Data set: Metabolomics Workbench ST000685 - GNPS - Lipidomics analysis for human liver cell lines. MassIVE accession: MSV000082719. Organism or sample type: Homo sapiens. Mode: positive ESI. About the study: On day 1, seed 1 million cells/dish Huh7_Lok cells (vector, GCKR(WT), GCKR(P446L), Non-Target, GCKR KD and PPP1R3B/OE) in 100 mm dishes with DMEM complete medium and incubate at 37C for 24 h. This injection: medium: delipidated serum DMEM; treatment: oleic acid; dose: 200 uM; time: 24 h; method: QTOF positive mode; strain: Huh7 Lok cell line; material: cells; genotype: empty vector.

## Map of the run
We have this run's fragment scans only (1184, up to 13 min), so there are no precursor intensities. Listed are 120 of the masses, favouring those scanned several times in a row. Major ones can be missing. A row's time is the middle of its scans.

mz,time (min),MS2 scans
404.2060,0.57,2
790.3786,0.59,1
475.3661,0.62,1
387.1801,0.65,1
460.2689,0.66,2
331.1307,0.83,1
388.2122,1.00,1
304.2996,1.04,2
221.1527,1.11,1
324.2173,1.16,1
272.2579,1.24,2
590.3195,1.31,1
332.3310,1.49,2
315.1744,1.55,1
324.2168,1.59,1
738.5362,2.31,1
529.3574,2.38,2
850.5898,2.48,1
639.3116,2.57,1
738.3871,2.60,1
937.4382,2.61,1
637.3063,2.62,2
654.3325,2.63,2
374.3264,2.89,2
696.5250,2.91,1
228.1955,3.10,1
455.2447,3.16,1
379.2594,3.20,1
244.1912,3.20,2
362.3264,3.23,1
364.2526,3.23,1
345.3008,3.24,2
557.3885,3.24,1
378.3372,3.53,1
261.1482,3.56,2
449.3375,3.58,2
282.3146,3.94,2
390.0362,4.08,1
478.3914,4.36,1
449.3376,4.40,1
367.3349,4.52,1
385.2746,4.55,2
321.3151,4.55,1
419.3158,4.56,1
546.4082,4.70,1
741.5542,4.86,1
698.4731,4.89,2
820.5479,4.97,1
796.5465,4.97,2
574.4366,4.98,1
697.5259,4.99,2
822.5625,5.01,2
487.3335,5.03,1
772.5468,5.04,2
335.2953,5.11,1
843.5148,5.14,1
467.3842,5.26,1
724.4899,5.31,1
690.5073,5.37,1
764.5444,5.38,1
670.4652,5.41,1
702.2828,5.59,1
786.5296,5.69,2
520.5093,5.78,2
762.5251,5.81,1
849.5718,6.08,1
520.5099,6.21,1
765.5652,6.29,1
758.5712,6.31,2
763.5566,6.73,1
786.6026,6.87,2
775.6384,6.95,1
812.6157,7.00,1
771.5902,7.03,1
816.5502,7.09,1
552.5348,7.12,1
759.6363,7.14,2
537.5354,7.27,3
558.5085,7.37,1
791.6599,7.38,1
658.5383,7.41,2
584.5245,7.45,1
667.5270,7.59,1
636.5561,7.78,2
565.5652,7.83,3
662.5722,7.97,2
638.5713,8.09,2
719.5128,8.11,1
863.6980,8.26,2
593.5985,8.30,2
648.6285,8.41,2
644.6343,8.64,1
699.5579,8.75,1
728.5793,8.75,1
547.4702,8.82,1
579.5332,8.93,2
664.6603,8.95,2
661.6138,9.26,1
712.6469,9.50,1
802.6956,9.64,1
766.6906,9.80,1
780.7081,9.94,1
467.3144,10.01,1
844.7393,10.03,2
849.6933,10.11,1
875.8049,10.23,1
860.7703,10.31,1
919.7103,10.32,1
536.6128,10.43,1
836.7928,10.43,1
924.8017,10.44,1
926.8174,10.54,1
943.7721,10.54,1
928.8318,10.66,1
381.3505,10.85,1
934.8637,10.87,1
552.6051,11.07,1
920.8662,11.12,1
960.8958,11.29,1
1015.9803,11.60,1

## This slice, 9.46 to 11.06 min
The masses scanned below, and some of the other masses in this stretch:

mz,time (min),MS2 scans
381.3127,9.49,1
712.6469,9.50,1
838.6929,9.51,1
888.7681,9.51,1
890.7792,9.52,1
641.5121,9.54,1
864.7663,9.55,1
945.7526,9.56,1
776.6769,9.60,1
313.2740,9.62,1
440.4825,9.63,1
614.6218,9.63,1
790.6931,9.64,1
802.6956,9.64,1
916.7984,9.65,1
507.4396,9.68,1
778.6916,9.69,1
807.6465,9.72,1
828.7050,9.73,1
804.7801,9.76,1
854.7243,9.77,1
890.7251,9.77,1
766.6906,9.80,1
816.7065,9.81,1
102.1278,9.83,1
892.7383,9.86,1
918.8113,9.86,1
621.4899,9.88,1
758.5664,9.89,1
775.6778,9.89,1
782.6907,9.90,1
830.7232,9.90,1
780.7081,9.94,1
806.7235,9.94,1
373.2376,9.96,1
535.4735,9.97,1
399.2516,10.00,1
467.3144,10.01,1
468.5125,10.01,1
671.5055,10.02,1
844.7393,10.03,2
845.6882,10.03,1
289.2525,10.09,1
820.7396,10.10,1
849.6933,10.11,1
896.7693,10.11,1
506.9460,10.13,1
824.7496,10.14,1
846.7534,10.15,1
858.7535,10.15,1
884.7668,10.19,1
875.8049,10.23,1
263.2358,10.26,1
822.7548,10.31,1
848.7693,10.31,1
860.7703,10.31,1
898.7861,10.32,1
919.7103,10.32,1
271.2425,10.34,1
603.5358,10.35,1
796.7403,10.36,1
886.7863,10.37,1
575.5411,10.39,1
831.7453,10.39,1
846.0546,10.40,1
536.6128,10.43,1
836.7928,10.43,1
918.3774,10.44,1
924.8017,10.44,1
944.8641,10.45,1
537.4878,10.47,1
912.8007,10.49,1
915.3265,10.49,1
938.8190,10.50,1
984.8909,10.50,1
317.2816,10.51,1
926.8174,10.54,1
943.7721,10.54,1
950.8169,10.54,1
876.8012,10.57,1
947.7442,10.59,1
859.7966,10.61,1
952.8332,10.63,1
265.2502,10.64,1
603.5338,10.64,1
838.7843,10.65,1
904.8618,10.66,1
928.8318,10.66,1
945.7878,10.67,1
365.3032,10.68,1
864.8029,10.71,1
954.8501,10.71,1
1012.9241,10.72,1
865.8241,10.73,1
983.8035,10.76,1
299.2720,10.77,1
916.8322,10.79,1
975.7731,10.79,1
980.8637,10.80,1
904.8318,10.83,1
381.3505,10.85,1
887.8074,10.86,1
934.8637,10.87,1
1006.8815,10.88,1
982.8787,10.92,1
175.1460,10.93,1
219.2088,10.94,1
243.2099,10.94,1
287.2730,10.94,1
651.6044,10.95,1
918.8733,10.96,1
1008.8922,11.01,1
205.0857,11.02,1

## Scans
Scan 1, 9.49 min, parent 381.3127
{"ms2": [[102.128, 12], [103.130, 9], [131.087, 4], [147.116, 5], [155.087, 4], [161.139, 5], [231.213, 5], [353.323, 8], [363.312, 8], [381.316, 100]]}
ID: Low-mass fragments fit 161.139 C6H17N4O+, 147.116 C11H15+, 102.128 C6H16N+.

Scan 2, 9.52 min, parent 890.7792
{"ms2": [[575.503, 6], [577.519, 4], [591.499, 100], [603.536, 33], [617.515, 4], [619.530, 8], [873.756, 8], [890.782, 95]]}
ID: Tentative composition C55H104NO7+.
Fragment ions: 890.782: C55H104NO7+ precursor; 873.756: C55H101O7+ (loss of NH3); 619.530: C39H71O5+; 603.536: C39H71O4+; 591.499: C37H67O5+; 577.519: C37H69O4+; 575.503: C37H67O4+

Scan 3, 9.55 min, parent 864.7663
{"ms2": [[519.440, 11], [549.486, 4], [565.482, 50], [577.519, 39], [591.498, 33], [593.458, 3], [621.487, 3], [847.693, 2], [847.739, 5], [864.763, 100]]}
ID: C53H102NO7+; most likely C53H98O7 as [M+NH4]+. No structure assigned. Class: Glycerolipids.
Fragment ions: 864.763: C53H102NO7+ precursor; 847.739: C53H99O7+ (loss of NH3); 591.498: C37H67O5+; 577.519: C37H69O4+; 565.482: C35H65O5+; 549.486: C35H65O4+; 519.440: C33H59O4+

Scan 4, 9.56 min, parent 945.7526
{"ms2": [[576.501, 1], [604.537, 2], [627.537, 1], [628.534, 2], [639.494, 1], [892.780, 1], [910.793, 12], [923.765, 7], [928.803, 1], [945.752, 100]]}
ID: The ion is C59H102NaO7+. Another ion of the same compound would help confirm this.

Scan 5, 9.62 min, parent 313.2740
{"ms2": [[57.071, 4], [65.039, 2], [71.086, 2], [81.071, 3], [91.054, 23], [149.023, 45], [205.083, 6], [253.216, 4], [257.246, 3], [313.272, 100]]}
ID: The ion is C19H37O3+.

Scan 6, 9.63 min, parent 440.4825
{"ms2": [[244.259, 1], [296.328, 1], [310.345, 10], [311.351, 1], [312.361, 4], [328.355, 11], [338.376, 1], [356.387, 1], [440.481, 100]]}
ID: The ion is C29H62NO+.
Fragment ions: 440.481: C29H62NO+ precursor; 356.387: C23H50NO+ (loss of C6H12); 338.376: C23H48N+; 312.361: C21H46N+; 310.345: C21H44N+

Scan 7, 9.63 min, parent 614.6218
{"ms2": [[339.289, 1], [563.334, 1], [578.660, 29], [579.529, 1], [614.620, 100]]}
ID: Likely inorganic or metal-containing ion.

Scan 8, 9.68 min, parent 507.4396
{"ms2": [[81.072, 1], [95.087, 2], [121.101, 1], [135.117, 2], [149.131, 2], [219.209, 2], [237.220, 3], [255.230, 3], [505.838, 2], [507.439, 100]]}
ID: Tentative composition C32H59O4+.

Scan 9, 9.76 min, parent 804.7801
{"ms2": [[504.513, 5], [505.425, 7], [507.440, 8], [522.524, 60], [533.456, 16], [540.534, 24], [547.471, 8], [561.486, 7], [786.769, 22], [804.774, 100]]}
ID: Tentative composition C52H102NO4+.
Structure candidates for C52H101NO4 [M+H]+, most likely first: CCCCCCCCC=CCCCCCCCC(=O)OCC(NC(=O)CCCCCCCCCCCCCCC)C(O)CCCCCCCCCCCCCCC (in silico) (0.14); other (0.86)
Fragment ions: 804.774: C52H102NO4+ precursor; 786.769: C52H100NO3+ (loss of H2O); 540.534: C34H70NO3+; 522.524: C34H68NO2+; 507.440: C32H59O4+; 504.513: C34H66NO+

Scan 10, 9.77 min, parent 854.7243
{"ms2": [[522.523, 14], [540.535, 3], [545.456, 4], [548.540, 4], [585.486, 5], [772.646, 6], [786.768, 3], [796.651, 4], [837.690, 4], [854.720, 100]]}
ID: Tentative composition C54H96NO6+. Class: Glycerolipids.
Fragment ions: 854.720: C54H96NO6+ precursor; 837.690: C54H93O6+ (loss of NH3); 772.646: C48H86NO6+ (loss of C6H10); 585.486: C38H65O4+; 548.540: C36H70NO2+; 545.456: C35H61O4+; 540.535: C34H70NO3+; 522.523: C34H68NO2+

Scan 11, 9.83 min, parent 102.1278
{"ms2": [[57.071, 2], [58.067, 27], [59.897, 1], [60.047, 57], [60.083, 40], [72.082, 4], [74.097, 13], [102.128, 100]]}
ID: Tentative composition C6H16N+. Some main peaks are unassigned, so the spectrum may be mixed.

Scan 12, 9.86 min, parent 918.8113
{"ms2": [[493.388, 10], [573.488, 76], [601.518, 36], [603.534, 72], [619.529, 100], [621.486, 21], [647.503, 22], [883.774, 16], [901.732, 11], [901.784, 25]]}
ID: Tentative composition C57H108NO7+.
Fragment ions: 901.784: C57H105O7+ (loss of NH3); 883.774: C57H103O6+ (loss of H2O + NH3); 619.529: C39H71O5+; 603.534: C39H71O4+; 601.518: C39H69O4+; 573.488: C37H65O4+; 493.388: C30H53O5+

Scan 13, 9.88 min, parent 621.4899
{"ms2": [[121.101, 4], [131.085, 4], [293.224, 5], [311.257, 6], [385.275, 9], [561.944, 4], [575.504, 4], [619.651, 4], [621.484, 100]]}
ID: Tentative composition C41H65O4+.
Fragment ions: 621.484: C41H65O4+ precursor; 385.275: C25H37O3+; 311.257: C19H35O3+; 293.224: C22H29+; 131.085: C10H11+; 121.101: C9H13+

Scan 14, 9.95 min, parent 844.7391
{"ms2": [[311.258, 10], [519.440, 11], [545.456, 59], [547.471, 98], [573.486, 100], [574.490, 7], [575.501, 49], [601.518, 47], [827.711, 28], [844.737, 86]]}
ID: triacylglycerol; TG 50:4; C53H94O6; [M+NH4]+. Sum composition; the individual chains are not resolved.
Fragment ions: 844.737: C53H98NO6+ precursor; 827.711: C53H95O6+ (loss of NH3); 601.518: C39H69O4+; 575.501: C37H67O4+; 573.486: C37H65O4+; 547.471: C35H63O4+; 545.456: C35H61O4+; 519.440: C33H59O4+; 311.258: C19H35O3+

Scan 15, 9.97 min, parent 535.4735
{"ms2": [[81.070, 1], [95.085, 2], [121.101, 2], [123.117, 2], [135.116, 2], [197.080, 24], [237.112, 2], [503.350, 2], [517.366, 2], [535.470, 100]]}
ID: Ranked ion formulas (unconfirmed): C34H63O4+ 0.59. Assuming C34H63O4+: assigned product ions: 197.080 C10H13O4+, 135.116 C10H15+, 123.117 C9H15+, 121.101 C9H13+, 95.085 C7H11+, 81.070 C6H9+.

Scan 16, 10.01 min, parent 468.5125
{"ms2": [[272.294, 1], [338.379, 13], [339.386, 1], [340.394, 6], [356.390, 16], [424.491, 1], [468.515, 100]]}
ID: C31H66NO+; most likely C31H66NO as [M]+. No structure assigned.
Fragment ions: 468.515: C31H66NO+ precursor; 356.390: C23H50NO+; 340.394: C23H50N+; 338.379: C23H48N+

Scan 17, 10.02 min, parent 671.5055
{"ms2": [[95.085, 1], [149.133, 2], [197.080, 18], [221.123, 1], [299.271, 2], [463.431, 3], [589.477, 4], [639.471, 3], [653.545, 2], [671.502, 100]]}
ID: Low-mass fragments fit 149.133 C11H17+, 95.085 C7H11+.

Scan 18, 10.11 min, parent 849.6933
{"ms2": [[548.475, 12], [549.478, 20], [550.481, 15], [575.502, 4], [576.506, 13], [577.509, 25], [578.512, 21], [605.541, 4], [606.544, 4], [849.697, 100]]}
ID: Appears at about the same time as scan 14, and together they fit one molecule, C53H94O6, as [M+NH4]+ there and [M+Na]+ here. That would make the ion C53H94NaO6+.

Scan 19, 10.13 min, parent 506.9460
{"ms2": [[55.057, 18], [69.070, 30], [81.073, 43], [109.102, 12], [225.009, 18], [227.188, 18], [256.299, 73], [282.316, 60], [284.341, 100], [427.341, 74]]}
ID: Low-mass fragments fit 109.102 C8H13+, 69.070 C5H9+.

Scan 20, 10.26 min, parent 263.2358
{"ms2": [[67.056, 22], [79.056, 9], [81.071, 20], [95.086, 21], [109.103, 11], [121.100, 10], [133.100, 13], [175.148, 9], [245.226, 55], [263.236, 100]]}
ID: The ion is C18H31O+. Class: Fatty Acyls.
Fragment ions: 263.236: C18H31O+ precursor; 245.226: C18H29+ (loss of H2O); 175.148: C13H19+ (loss of C5H12O); 121.100: C9H13+; 95.086: C7H11+

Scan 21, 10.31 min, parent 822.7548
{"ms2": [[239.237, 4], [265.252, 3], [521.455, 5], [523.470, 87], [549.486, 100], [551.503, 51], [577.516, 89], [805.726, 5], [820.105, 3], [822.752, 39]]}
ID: Level 3: TG 48:1 | C51H96O6 | [M+NH4]+. Sum composition; the individual chains are not resolved.
Fragment ions: 822.752: C51H100NO6+ precursor; 805.726: C51H97O6+ (loss of NH3); 577.516: C37H69O4+; 551.503: C35H67O4+; 549.486: C35H65O4+; 523.470: C33H63O4+; 521.455: C33H61O4+; 239.237: C16H31O+

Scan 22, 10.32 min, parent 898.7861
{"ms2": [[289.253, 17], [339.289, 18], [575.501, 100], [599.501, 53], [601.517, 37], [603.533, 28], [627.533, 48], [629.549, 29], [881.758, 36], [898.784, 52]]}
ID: [M+NH4]+ of TG 54:5, C57H100O6 (rule-based lipid annotation).
Fragment ions: 898.784: C57H104NO6+ precursor; 881.758: C57H101O6+ (loss of NH3); 629.549: C41H73O4+; 627.533: C41H71O4+; 603.533: C39H71O4+; 601.517: C39H69O4+; 599.501: C39H67O4+; 575.501: C37H67O4+; 339.289: C21H39O3+; 289.253: C20H33O+

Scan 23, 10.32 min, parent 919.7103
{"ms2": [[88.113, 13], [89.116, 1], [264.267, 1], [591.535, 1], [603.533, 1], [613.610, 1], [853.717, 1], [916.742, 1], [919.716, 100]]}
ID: Elutes with scan 22, and the two masses fit one molecule, C57H100O6, as [M+NH4]+ there and [M+K]+ here. The ion is then C57H100KO6+.

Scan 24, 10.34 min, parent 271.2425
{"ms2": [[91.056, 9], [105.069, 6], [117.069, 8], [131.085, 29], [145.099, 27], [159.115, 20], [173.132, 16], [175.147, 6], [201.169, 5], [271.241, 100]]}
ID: Tentative composition C20H31+. Another ion of the same compound would help confirm this.

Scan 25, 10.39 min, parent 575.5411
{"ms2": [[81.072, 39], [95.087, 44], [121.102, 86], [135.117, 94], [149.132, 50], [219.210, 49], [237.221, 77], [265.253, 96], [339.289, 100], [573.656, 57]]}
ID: Low-mass fragments fit 149.132 C11H17+, 135.117 C10H15+, 121.102 C9H13+. Ranked ion formulas (unconfirmed): C38H71O3+ 0.42.

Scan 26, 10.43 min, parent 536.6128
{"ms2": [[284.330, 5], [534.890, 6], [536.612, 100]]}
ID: The ion is C37H78N+. This scan alone may not settle the call.

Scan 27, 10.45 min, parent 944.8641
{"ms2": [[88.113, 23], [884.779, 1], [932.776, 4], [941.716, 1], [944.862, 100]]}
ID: Tentative composition C60H114NO6+.

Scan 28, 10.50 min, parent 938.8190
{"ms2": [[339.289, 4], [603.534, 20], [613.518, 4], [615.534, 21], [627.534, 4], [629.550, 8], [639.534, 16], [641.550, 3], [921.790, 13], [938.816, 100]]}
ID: triacylglycerol; TG 57:6; C60H104O6; [M+NH4]+.
Fragment ions: 938.816: C60H108NO6+ precursor; 921.790: C60H105O6+ (loss of NH3); 641.550: C42H73O4+; 639.534: C42H71O4+; 629.550: C41H73O4+; 627.534: C41H71O4+; 615.534: C40H71O4+; 613.518: C40H69O4+; 603.534: C39H71O4+; 339.289: C21H39O3+

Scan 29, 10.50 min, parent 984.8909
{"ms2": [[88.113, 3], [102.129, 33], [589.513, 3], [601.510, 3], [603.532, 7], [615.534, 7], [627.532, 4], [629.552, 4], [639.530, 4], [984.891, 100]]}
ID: Tentative composition C63H118NO6+.

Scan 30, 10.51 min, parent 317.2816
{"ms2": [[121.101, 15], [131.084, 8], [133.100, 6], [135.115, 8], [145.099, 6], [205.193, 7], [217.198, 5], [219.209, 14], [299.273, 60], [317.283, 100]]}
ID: C22H37O+; most likely C22H38O2 as [M+H-H2O]+. No structure assigned. Class: Fatty Acyls.
Fragment ions: 317.283: C22H37O+ precursor; 299.273: C22H35+ (loss of H2O); 219.209: C16H27+ (loss of C6H10O); 205.193: C15H25+; 121.101: C9H13+

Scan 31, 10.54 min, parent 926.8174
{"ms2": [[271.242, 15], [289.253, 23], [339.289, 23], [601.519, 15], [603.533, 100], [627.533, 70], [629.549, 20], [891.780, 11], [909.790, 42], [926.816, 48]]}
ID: triacylglycerol; TG 56:5; C59H104O6; [M+NH4]+.
Fragment ions: 926.816: C59H108NO6+ precursor; 909.790: C59H105O6+ (loss of NH3); 891.780: C59H103O5+ (loss of H2O + NH3); 629.549: C41H73O4+; 627.533: C41H71O4+; 603.533: C39H71O4+; 601.519: C39H69O4+; 339.289: C21H39O3+; 289.253: C20H33O+; 271.242: C20H31+

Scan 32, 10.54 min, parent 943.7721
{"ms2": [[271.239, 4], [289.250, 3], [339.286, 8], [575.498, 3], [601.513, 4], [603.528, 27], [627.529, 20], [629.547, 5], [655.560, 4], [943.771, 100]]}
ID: Appears at about the same time as scan 28, and together they fit one molecule, C60H104O6, as [M+NH4]+ there and [M+Na]+ here. So this ion is probably C60H104NaO6+.
Fragment ions: 943.771: C60H104NaO6+ precursor; 655.560: C41H76NaO4+; 627.529: C39H72NaO4+; 603.528: C37H72NaO4+; 601.513: C37H70NaO4+; 575.498: C35H68NaO4+; 339.286: C19H40NaO3+; 289.250: C18H34NaO+

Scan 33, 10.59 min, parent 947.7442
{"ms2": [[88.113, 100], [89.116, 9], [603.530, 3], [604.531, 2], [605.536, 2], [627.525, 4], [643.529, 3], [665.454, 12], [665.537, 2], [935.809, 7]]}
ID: Appears at about the same time as scan 31, and the two masses fit one molecule, C59H104O6, as [M+NH4]+ there and [M+K]+ here. The ion is then C59H104KO6+.

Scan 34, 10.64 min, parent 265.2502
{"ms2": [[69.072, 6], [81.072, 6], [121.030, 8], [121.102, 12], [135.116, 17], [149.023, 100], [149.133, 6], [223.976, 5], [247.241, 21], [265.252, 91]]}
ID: Low-mass fragments fit 135.116 C10H15+.

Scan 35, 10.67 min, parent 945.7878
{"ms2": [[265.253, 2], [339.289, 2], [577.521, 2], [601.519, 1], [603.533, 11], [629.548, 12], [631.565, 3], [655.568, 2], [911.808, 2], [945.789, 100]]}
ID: Tentative composition C62H105O6+.
Fragment ions: 945.789: C62H105O6+ precursor; 655.568: C43H75O4+; 631.565: C41H75O4+; 629.548: C41H73O4+; 603.533: C39H71O4+; 601.519: C39H69O4+; 577.521: C37H69O4+; 339.289: C21H39O3+; 265.253: C18H33O+

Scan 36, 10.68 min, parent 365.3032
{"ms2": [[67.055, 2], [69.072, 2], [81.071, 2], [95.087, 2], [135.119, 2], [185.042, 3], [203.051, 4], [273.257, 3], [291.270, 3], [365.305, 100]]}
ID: Tentative composition C23H41O3+.

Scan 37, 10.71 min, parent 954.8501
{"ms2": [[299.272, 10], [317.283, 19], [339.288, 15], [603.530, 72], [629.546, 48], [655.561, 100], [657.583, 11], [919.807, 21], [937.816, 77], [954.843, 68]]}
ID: Lipid: TG 58:5 (C61H108O6, [M+NH4]+).
Fragment ions: 954.843: C61H112NO6+ precursor; 937.816: C61H109O6+ (loss of NH3); 919.807: C61H107O5+ (loss of H2O + NH3); 657.583: C43H77O4+; 655.561: C43H75O4+; 629.546: C41H73O4+; 603.530: C39H71O4+; 339.288: C21H39O3+; 317.283: C22H37O+; 299.272: C22H35+

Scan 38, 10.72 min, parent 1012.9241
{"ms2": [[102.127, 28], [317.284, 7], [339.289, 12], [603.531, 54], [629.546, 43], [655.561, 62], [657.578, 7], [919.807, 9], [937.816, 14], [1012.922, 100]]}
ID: The ion is C65H122NO6+. Class: Glycerolipids.
Fragment ions: 1012.922: C65H122NO6+ precursor; 657.578: C43H77O4+; 655.561: C43H75O4+; 629.546: C41H73O4+; 603.531: C39H71O4+; 339.289: C21H39O3+; 317.284: C22H37O+

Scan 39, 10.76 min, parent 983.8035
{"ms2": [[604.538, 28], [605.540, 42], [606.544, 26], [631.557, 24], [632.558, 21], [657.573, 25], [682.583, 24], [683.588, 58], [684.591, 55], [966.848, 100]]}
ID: The ion is C63H108NaO6+. Another ion of the same compound would help confirm this.

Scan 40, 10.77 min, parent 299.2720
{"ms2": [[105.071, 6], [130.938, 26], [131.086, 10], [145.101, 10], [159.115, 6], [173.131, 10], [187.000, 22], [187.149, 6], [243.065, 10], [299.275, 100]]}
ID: Low-mass fragments fit 145.101 C11H13+, 131.086 C10H11+.

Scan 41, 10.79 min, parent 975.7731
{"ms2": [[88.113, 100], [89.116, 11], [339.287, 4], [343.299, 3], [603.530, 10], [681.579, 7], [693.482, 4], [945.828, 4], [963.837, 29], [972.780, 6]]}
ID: Appears at about the same time as scan 37, and together they fit one molecule, C61H108O6, as [M+NH4]+ there and [M+K]+ here. The ion is then C61H108KO6+.

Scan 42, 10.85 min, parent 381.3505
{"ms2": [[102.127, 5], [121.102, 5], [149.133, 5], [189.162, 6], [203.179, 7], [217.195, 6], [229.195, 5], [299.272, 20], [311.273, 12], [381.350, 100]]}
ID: Tentative composition C28H45+.
Fragment ions: 381.350: C28H45+ precursor; 311.273: C23H35+ (loss of C5H10); 299.272: C22H35+ (loss of C6H10); 229.195: C17H25+; 217.195: C16H25+; 203.179: C15H23+; 189.162: C14H21+; 149.133: C11H17+; 121.102: C9H13+

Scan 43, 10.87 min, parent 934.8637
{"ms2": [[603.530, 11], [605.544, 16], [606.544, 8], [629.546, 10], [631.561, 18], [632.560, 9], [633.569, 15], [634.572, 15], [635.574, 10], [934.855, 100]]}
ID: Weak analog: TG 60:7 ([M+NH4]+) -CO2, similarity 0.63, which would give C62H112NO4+.

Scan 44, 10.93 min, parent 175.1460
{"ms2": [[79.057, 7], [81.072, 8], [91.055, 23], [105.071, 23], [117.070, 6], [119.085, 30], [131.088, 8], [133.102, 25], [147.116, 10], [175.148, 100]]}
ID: Low-mass fragments fit 147.116 C11H15+.

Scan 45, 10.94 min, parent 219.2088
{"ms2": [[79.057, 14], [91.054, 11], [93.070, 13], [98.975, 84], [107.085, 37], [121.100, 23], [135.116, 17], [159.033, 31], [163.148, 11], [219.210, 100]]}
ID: Tentative composition C16H27+.

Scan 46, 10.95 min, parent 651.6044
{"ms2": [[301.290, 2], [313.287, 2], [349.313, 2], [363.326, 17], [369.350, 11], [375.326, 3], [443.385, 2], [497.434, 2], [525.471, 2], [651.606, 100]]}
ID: Tentatively the lipid CE 18:1 (C45H78O2, [M+H]+).
Fragment ions: 651.606: C45H79O2+ precursor; 497.434: C34H57O2+; 375.326: C25H43O2+; 369.350: C27H45+; 363.326: C24H43O2+; 313.287: C23H37+; 301.290: C22H37+

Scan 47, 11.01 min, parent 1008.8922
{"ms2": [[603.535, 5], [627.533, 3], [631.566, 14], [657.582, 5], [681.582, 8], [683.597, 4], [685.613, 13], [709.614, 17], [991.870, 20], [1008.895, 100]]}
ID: Lipid: TG 62:6 (C65H114O6, [M+NH4]+). Sum composition; the individual chains are not resolved.
Fragment ions: 1008.895: C65H118NO6+ precursor; 991.870: C65H115O6+ (loss of NH3); 709.614: C47H81O4+; 685.613: C45H81O4+; 683.597: C45H79O4+; 681.582: C45H77O4+; 657.582: C43H77O4+; 631.566: C41H75O4+; 627.533: C41H71O4+; 603.535: C39H71O4+

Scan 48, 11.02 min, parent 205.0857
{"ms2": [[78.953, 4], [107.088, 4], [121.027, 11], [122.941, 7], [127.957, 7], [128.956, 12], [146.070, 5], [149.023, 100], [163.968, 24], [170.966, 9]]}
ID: Losses from the precursor: C4H8 to 149.023. Ranked ion formulas (unconfirmed): C12H13O3+ 0.25.

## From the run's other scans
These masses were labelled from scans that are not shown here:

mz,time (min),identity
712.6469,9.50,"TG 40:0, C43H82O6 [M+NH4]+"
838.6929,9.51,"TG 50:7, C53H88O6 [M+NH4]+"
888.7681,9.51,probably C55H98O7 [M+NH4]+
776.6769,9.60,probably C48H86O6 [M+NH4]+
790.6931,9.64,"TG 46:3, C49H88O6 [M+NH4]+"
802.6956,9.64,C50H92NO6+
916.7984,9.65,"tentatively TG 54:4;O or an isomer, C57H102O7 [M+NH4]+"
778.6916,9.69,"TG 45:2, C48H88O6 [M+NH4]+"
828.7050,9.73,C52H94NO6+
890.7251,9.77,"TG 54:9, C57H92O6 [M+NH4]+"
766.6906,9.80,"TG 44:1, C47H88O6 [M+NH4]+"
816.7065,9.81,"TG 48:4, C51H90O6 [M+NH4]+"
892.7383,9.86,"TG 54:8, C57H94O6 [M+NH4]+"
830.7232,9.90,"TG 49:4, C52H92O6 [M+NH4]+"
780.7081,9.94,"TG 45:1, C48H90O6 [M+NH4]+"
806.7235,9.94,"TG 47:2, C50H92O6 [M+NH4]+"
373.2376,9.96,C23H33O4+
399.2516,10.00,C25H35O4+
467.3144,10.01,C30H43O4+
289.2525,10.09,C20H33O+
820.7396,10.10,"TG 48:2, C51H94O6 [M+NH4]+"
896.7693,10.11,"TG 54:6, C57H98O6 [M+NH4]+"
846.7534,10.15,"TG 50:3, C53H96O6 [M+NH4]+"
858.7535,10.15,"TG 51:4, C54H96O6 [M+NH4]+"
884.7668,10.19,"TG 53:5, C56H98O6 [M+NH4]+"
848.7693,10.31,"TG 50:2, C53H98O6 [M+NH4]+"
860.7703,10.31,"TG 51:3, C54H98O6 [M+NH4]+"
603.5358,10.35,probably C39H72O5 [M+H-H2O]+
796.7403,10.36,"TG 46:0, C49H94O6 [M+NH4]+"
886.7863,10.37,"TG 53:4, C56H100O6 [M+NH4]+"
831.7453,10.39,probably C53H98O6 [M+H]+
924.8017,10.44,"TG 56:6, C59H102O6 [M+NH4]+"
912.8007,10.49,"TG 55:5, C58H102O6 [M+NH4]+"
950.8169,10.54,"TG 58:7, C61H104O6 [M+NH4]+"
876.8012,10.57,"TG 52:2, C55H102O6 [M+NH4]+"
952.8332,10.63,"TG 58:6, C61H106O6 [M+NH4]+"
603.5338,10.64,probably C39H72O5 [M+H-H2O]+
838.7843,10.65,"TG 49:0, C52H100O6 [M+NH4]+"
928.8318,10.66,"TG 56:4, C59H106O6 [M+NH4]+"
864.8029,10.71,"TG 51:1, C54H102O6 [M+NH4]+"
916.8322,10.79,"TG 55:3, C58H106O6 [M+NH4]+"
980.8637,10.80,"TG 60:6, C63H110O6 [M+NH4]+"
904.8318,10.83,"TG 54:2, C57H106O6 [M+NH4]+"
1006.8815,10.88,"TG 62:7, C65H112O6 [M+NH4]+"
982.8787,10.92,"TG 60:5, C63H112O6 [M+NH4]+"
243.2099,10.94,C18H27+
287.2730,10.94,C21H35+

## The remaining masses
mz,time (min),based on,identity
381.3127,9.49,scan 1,unassigned
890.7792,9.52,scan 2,tentatively C55H104NO7+
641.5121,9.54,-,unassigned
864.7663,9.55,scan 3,probably C53H98O7 [M+NH4]+
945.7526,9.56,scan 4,probably C59H102NaO7+
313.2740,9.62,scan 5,probably C19H37O3+
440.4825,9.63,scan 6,C29H62NO+
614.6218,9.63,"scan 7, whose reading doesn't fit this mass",unassigned
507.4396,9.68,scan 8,tentatively C32H59O4+
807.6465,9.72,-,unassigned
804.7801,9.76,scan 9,tentatively C52H102NO4+
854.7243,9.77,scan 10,tentatively C54H96NO6+
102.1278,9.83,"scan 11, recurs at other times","tentatively C6H16N+ (the spectrum may be mixed) (perhaps background, or a peak's tail)"
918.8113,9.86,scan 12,tentatively C57H108NO7+
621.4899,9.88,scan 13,tentatively C41H65O4+
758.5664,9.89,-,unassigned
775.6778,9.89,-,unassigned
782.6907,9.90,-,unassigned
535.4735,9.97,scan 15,unassigned
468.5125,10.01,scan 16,probably C31H66NO [M]+
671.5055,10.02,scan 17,unassigned
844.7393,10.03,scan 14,"TG 50:4, C53H94O6 [M+NH4]+"
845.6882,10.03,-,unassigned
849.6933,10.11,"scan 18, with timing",probably [M+Na]+ of the molecule that gives 844.7393 (TG 50:4)
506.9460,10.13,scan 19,unassigned
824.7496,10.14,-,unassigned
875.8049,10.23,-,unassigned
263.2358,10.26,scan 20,C18H31O+
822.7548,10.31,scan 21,"TG 48:1, C51H96O6 [M+NH4]+"
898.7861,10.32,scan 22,"TG 54:5, C57H100O6 [M+NH4]+"
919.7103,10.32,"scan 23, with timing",probably [M+K]+ of the molecule that gives 898.7861 (TG 54:5)
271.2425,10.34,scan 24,tentatively C20H31+
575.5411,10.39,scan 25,unassigned
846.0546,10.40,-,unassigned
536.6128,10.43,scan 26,probably C37H78N+
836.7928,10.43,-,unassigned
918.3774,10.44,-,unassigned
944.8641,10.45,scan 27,tentatively C60H114NO6+
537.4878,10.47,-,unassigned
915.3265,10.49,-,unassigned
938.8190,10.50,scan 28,"TG 57:6, C60H104O6 [M+NH4]+"
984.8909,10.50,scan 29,tentatively C63H118NO6+
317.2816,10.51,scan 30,probably C22H38O2 [M+H-H2O]+
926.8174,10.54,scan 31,"TG 56:5, C59H104O6 [M+NH4]+"
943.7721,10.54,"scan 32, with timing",probably [M+Na]+ of the molecule that gives 938.8190 (TG 57:6)
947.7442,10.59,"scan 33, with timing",probably [M+K]+ of the molecule that gives 926.8174 (TG 56:5)
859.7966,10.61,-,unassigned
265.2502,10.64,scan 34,unassigned
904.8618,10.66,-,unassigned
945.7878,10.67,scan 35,tentatively C62H105O6+
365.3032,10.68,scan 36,tentatively C23H41O3+
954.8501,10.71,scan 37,"TG 58:5, C61H108O6 [M+NH4]+"
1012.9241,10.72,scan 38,C65H122NO6+
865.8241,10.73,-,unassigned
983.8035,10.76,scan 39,probably C63H108NaO6+
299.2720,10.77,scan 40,unassigned
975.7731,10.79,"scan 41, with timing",probably [M+K]+ of the molecule that gives 954.8501 (TG 58:5)
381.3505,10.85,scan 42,tentatively C28H45+
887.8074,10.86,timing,probably [M+H]+ of the molecule that gives 904.8318 (TG 54:2)
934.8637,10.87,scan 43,unassigned
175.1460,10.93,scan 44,unassigned
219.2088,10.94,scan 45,tentatively C16H27+
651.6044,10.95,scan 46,"tentatively CE 18:1, C45H78O2 [M+H]+"
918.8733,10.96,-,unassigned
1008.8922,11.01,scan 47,"TG 62:6, C65H114O6 [M+NH4]+"
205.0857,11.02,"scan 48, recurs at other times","unassigned (perhaps background, or a peak's tail)"

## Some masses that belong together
- At 10.03 min, 2 masses probably come from one molecule, TG 50:4 (C53H94O6): 844.7393 [M+NH4]+ and 849.6933 [M+Na]+.
- At 10.32 min, 2 masses probably come from one molecule, TG 54:5 (C57H100O6): 898.7861 [M+NH4]+ and 919.7103 [M+K]+.
- At 10.50 min, 2 masses probably come from one molecule, TG 57:6 (C60H104O6): 938.8190 [M+NH4]+ and 943.7721 [M+Na]+.
- At 10.54 min, 2 masses probably come from one molecule, TG 56:5 (C59H104O6): 926.8174 [M+NH4]+ and 947.7442 [M+K]+.
- At 10.71 min, 2 masses probably come from one molecule, TG 58:5 (C61H108O6): 954.8501 [M+NH4]+ and 975.7731 [M+K]+.
- At 10.83 min, 2 masses probably come from one molecule, TG 54:2 (C57H106O6): 904.8318 [M+NH4]+ and 887.8074 [M+H]+.